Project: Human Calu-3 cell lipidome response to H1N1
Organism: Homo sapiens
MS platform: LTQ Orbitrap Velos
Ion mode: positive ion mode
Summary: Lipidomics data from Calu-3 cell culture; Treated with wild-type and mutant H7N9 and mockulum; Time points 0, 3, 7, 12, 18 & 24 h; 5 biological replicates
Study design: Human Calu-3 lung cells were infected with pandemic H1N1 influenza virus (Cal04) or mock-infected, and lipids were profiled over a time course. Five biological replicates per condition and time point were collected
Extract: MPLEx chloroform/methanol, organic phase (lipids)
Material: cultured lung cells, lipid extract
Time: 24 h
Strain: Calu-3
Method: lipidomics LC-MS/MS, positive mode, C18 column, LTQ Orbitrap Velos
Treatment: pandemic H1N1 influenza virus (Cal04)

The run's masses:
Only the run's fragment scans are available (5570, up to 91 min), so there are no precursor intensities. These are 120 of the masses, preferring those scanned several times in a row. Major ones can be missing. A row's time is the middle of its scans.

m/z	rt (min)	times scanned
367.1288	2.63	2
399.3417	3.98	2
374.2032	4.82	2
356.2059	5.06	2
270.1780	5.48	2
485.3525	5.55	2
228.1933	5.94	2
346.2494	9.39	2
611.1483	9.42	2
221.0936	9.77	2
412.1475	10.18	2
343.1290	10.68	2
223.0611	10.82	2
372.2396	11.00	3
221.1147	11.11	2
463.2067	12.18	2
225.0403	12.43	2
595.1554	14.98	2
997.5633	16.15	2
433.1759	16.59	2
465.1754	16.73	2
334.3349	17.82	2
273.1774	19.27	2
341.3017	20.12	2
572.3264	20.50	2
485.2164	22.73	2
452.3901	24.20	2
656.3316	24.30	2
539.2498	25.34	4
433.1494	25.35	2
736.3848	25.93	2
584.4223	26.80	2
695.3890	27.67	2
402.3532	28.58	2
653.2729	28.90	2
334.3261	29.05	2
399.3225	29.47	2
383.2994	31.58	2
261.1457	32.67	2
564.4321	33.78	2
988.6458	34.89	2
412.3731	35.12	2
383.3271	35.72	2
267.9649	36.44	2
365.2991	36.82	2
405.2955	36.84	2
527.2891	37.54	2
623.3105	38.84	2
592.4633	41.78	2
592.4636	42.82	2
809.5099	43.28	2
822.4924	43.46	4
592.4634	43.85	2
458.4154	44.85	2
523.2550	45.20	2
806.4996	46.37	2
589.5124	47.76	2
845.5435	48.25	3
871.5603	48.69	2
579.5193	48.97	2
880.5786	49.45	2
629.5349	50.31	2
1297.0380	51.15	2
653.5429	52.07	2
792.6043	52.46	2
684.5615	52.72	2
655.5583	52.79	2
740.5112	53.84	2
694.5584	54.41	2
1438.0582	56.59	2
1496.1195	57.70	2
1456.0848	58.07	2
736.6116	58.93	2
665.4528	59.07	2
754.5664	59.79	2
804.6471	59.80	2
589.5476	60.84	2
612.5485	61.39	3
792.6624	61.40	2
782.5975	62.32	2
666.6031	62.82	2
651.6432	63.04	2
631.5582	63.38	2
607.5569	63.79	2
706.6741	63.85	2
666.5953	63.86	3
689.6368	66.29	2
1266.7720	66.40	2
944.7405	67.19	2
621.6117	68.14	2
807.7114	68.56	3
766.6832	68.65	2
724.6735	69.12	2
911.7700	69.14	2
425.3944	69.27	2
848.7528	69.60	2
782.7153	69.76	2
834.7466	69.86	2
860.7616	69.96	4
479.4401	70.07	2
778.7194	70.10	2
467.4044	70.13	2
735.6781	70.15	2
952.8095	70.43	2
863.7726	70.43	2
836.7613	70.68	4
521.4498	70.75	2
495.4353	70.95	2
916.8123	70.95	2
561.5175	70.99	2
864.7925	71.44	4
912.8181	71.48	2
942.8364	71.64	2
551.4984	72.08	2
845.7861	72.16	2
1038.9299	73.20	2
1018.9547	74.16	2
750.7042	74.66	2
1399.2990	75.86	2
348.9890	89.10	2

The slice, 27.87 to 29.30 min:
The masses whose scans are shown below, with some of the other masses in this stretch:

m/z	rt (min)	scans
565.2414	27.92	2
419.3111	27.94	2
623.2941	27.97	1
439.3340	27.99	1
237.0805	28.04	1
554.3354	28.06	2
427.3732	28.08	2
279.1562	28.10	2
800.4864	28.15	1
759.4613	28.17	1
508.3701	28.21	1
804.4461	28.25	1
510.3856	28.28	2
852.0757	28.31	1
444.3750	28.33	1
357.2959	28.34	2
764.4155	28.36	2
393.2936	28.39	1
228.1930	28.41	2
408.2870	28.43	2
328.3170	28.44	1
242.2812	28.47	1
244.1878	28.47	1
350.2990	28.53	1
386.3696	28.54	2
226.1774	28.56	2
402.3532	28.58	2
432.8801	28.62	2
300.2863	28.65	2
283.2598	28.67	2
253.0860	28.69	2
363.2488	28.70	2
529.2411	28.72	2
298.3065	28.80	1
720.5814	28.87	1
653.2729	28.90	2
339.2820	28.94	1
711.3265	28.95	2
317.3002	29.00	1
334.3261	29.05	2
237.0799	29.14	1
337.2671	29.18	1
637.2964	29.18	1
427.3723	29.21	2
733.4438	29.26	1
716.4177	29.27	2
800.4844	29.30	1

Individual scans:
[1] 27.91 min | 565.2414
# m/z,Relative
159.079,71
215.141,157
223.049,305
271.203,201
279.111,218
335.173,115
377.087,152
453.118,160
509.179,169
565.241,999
Ion formula probably C29H43O7P2+.
Fragment ions: 159.079: C11H11O+; 215.141: C15H19O+; 223.049: C11H12O3P+; 271.203: C19H27O+; 279.111: C15H20O3P+; 335.173: C19H28O3P+; 377.087: C15H23O7P2+; 453.118: C21H27O7P2+; 509.179: C25H35O7P2+ (C4H8 lost); 565.241: C29H43O7P2+ precursor

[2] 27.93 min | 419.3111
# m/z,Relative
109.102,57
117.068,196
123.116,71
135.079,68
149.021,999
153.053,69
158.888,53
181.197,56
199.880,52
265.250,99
C26H43O4+; most likely C26H42O4 as [M+H]+. No structure assigned. Likely class: Benzene and substituted derivatives.
Fragment ions: 117.068: C9H9+; 123.116: C9H15+; 135.079: C9H11O+; 149.021: C8H5O3+; 153.053: C8H9O3+; 265.250: C18H33O+

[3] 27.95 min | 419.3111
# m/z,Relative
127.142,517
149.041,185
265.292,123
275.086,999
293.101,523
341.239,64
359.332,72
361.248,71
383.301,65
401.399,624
Ion formula probably C26H43O4+. This scan alone may not settle the call. Much of the strong signal is not assigned to this ion.

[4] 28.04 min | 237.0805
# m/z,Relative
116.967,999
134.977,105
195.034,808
Likely inorganic or metal-containing ion.

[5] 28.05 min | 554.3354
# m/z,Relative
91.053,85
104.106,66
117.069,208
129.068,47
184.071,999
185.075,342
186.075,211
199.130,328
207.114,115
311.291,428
Low-mass fragments fit 117.069 C9H9+, 104.106 C5H14NO+, 91.053 C7H7+. No formula scored well. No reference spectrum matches.

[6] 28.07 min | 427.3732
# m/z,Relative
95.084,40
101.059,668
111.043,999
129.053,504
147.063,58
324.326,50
C26H51O4+; most likely C26H50O4 as [M+H]+. No structure assigned. Likely class: Fatty Acyls.
Ranked candidates for C26H50O4 [M+H]+: bis(8-methylnonyl) hexanedioate, CC(C)CCCCCCCOC(=O)CCCCC(=O)OCCCCCCCC(C)C 0.21; didecyl hexanedioate, CCCCCCCCCCOC(=O)CCCCC(=O)OCCCCCCCCCC 0.08; bis(5-methyl-2-propan-2-ylhexyl) hexanedioate, CC(C)CCC(COC(=O)CCCCC(=O)OCC(CCC(C)C)C(C)C)C(C)C 0.03; something else 0.68
Fragment ions: 95.084: C7H11+; 101.059: C5H9O2+; 111.043: C6H7O2+; 129.053: C6H9O3+; 147.063: C6H11O4+

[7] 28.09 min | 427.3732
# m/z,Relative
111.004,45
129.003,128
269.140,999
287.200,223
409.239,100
Composition C26H51O4+; not identified further. This scan alone may not settle the call. Much of the strong signal is not assigned to this ion.

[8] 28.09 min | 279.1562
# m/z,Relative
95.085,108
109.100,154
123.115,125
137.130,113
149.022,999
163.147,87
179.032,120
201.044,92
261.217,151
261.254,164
C16H23O4+; most likely C16H22O4 as [M+H]+. No structure assigned. Likely class: Benzene and substituted derivatives.
Fragment ions: 95.085: C7H11+; 109.100: C8H13+; 123.115: C9H15+; 137.130: C10H17+; 149.022: C8H5O3+; 163.147: C12H19+; 179.032: C9H7O4+

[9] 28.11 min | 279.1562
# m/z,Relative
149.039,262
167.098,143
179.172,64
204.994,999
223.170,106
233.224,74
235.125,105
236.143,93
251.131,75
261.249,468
Composition C16H23O4+; not identified further. This scan alone may not settle the call. Much of the strong signal is not assigned to this ion.

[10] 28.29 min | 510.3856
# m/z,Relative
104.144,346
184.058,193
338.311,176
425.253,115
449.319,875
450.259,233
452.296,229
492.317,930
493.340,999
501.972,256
Composition C26H57NO6P+; not identified further. This scan alone may not settle the call. Much of the strong signal is not assigned to this ion.

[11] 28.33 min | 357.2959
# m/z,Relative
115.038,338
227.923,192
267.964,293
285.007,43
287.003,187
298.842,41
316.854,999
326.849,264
Ion formula probably C21H41O4+. Much of the strong signal is not assigned to this ion.

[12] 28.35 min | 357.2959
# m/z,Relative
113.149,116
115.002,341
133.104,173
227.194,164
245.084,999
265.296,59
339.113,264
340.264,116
Ion formula probably C21H41O4+. This scan alone may not settle the call. Much of the strong signal is not assigned to this ion.

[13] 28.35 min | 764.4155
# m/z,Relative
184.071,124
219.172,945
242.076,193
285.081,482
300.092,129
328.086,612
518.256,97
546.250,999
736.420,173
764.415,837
Ion formula probably C44H59N3NaO7+.
Fragment ions: 184.071: C10H11NNaO+; 219.172: C15H23O+; 242.076: C12H13NNaO3+; 285.081: C13H14N2NaO4+; 300.092: C13H15N3NaO4+; 328.086: C14H15N3NaO5+; 518.256: C28H37N3NaO5+; 546.250: C29H37N3NaO6+; 736.420: C43H59N3NaO6+ (CO lost); 764.415: C44H59N3NaO7+ precursor

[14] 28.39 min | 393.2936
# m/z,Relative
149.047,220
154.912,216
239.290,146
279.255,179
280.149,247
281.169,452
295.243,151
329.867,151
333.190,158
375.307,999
Ion formula probably C22H42NaO4+. This ion alone may not settle the call.

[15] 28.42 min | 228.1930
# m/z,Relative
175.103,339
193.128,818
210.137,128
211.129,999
Composition C13H26NO2+; not identified further. This scan alone may not settle the call. Much of the strong signal is not assigned to this ion.

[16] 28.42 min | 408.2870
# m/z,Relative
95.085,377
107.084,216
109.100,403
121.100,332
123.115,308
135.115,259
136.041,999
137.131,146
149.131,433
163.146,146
Low-mass fragments fit 163.146 C12H19+, 149.131 C11H17+, 137.131 C10H17+, 135.115 C10H15+, 123.115 C9H15+, 121.100 C9H13+, 109.100 C8H13+, 107.084 C8H11+, 95.085 C7H11+. Ranked ion formulas (unconfirmed): C22H43NNaO2S+ 0.17. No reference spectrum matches.

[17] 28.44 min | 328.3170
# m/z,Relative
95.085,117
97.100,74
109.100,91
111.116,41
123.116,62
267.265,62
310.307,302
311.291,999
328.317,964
Likely NAE 18:0, CCCCCCCCCCCCCCCCCC(=O)NCCO or a close isomer (C20H41NO2, [M+H]+). Likely class: Organonitrogen compounds.
Fragment ions: 95.085: C7H11+; 97.100: C7H13+; 109.100: C8H13+; 111.116: C8H15+; 123.116: C9H15+; 267.265: C18H35O+ (C2H7NO lost); 310.307: C20H40NO+ (H2O lost); 311.291: C20H39O2+ (NH3 lost); 328.317: C20H42NO2+ precursor

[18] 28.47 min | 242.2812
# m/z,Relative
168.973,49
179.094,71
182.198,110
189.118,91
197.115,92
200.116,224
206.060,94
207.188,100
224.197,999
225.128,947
Ion formula probably C16H36N+. This scan alone may not settle the call. Much of the strong signal is not assigned to this ion.

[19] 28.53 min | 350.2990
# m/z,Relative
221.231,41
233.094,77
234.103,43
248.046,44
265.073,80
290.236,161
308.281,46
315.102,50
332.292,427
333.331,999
Ion formula probably C20H41NNaO2+. This ion alone may not settle the call.

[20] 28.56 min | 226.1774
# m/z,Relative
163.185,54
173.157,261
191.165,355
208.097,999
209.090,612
Composition C13H24NO2+; not identified further. This scan alone may not settle the call. Much of the strong signal is not assigned to this ion.

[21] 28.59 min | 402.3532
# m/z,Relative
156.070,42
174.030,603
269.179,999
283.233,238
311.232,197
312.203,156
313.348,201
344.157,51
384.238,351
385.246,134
Composition C23H48NO4+; not identified further. This scan alone may not settle the call. Much of the strong signal is not assigned to this ion.

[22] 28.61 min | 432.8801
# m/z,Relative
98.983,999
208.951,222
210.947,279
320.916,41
Likely inorganic or metal-containing ion.

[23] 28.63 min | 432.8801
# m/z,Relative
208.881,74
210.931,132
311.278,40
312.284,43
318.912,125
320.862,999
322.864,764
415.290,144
Likely inorganic or metal-containing ion. This scan alone may not settle the call.

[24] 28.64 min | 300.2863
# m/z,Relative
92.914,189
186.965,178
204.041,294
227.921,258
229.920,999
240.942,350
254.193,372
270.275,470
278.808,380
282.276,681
Composition C18H38NO2+; not identified further. This scan alone may not settle the call.

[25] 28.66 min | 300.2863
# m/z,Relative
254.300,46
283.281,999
Ion formula probably C18H38NO2+. This scan alone may not settle the call. Much of the strong signal is not assigned to this ion.

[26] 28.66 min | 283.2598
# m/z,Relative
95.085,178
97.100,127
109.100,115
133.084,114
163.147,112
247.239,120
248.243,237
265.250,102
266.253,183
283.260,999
C18H35O2+; most likely C18H34O2 as [M+H]+. No structure assigned.
Fragment ions: 95.085: C7H11+; 97.100: C7H13+; 109.100: C8H13+; 247.239: C18H31+ (2 H2O lost); 265.250: C18H33O+ (H2O lost); 283.260: C18H35O2+ precursor

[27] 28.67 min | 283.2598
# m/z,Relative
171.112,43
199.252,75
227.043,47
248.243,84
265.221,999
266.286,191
Composition C18H35O2+; not identified further. This scan alone may not settle the call. Much of the strong signal is not assigned to this ion.

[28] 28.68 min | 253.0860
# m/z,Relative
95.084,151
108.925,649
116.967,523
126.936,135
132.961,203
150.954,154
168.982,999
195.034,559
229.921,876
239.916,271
Low-mass fragments fit 95.084 C7H11+. No formula scored well. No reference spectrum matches.

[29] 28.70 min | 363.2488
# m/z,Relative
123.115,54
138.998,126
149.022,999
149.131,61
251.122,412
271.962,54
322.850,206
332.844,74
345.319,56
C20H36NaO4+; most likely C20H36O4 as [M+Na]+. No structure assigned.

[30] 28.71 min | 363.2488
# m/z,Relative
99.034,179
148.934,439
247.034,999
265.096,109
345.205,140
Ion formula probably C22H35O4+. This scan alone may not settle the call. Much of the strong signal is not assigned to this ion.

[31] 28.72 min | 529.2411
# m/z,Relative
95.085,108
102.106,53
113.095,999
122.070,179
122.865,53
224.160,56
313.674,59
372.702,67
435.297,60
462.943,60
Low-mass fragments fit 122.070 C6H8N3+, 113.095 C7H13O+, 95.085 C7H11+. No formula scored well. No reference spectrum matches.

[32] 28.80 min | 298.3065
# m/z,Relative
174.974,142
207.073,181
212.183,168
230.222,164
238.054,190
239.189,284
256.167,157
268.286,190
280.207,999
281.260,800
Ion formula probably C19H40NO+. This scan alone may not settle the call.

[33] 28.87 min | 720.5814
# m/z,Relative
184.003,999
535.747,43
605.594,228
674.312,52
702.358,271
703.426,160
Ion formula probably C40H83NO7P+. This scan alone may not settle the call.

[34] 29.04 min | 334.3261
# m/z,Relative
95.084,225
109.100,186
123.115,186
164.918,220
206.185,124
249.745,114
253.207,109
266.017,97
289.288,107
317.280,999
Low-mass fragments fit 109.100 C8H13+, 95.084 C7H11+. No formula scored well. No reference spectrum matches.

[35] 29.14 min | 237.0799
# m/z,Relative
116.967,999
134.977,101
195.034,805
Probably not a sample metabolite as such: calcium adduct ion, CaC8H21O3S+.

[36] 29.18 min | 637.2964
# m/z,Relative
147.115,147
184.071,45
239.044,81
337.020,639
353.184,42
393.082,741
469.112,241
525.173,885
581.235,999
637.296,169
Ion formula probably C33H51O8P2+. Likely class: Organic phosphoric acids and derivatives.
Ranked candidates for C33H50O8P2 [M+H]+: CC(C)(C)c1ccc(OP2(=O)OCC3(CO2)COP(=O)(Oc2ccc(C(C)(C)C)cc2C(C)(C)C)OC3)c(C(C)(C)C)c1 0.17; something else 0.83
Fragment ions: 147.115: C11H15+; 239.044: C11H12O4P+; 337.020: C11H15O8P2+; 353.184: C19H30O4P+; 393.082: C15H23O8P2+; 469.112: C21H27O8P2+; 525.173: C25H35O8P2+; 581.235: C29H43O8P2+ (C4H8 lost); 637.296: C33H51O8P2+ precursor

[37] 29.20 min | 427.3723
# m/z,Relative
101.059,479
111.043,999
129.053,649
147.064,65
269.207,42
C26H51O4+; most likely C26H50O4 as [M+H]+. No structure assigned. Likely class: Fatty Acyls.
Ranked candidates for C26H50O4 [M+H]+: bis(8-methylnonyl) hexanedioate, CC(C)CCCCCCCOC(=O)CCCCC(=O)OCCCCCCCC(C)C 0.21; didecyl hexanedioate, CCCCCCCCCCOC(=O)CCCCC(=O)OCCCCCCCCCC 0.08; bis(5-methyl-2-propan-2-ylhexyl) hexanedioate, CC(C)CCC(COC(=O)CCCCC(=O)OCC(CCC(C)C)C(C)C)C(C)C 0.03; something else 0.68
Fragment ions: 101.059: C5H9O2+; 111.043: C6H7O2+; 129.053: C6H9O3+; 147.064: C6H11O4+

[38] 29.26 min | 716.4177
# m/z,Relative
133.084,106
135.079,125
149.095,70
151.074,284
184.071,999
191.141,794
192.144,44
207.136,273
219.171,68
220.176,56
Low-mass fragments fit 151.074 C9H11O2+, 135.079 C9H11O+, 133.084 C6H13O3+. No formula scored well. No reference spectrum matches.

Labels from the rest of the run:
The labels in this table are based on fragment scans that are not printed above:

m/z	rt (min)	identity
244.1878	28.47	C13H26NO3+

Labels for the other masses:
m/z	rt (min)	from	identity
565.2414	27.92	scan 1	tentatively C29H43O7P2+
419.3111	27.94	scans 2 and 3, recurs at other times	probably C26H42O4 [M+H]+ (perhaps background, or a peak's tail)
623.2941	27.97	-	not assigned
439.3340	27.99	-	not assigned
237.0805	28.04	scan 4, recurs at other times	probably an inorganic or metal-containing ion (perhaps background, or a peak's tail)
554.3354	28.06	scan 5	not assigned
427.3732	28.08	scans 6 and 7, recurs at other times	probably C26H50O4 [M+H]+ (perhaps background, or a peak's tail)
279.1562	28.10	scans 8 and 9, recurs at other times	probably C16H22O4 [M+H]+ (perhaps background, or a peak's tail)
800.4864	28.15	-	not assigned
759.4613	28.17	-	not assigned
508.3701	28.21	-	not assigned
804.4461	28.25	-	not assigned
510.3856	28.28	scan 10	probably C26H57NO6P+ (the spectrum may be mixed)
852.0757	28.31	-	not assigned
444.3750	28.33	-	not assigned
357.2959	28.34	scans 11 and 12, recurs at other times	tentatively C21H41O4+ (the spectrum may be mixed) (perhaps background, or a peak's tail)
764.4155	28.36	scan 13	tentatively C44H59N3NaO7+
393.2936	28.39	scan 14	tentatively C22H42NaO4+
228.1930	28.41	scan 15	probably C13H26NO2+ (the spectrum may be mixed)
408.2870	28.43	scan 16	not assigned
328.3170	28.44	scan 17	likely NAE 18:0 or an isomer, C20H41NO2 [M+H]+
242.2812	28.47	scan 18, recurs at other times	tentatively C16H36N+ (the spectrum may be mixed) (perhaps background, or a peak's tail)
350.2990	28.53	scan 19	tentatively C20H41NNaO2+
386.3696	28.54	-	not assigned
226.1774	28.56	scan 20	probably C13H24NO2+ (the spectrum may be mixed)
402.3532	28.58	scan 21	probably C23H48NO4+ (the spectrum may be mixed)
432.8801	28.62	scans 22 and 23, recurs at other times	probably an inorganic or metal-containing ion (perhaps background, or a peak's tail)
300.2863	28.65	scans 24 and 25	probably C18H38NO2+
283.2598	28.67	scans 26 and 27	probably C18H34O2 [M+H]+
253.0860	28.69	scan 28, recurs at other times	not assigned (perhaps background, or a peak's tail)
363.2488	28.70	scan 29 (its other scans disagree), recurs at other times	probably C20H36O4 [M+Na]+ (perhaps background, or a peak's tail)
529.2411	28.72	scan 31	not assigned
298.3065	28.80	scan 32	tentatively C19H40NO+
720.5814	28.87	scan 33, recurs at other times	tentatively C40H83NO7P+ (perhaps background, or a peak's tail)
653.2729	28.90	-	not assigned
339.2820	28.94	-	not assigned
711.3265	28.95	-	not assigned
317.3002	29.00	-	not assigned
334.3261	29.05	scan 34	not assigned
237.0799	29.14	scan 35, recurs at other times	probably a calcium adduct ion (perhaps background, or a peak's tail)
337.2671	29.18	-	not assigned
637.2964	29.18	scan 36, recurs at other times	tentatively C33H51O8P2+ (perhaps background, or a peak's tail)
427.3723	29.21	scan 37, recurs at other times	probably C26H50O4 [M+H]+ (perhaps background, or a peak's tail)
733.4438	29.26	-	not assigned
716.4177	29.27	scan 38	not assigned
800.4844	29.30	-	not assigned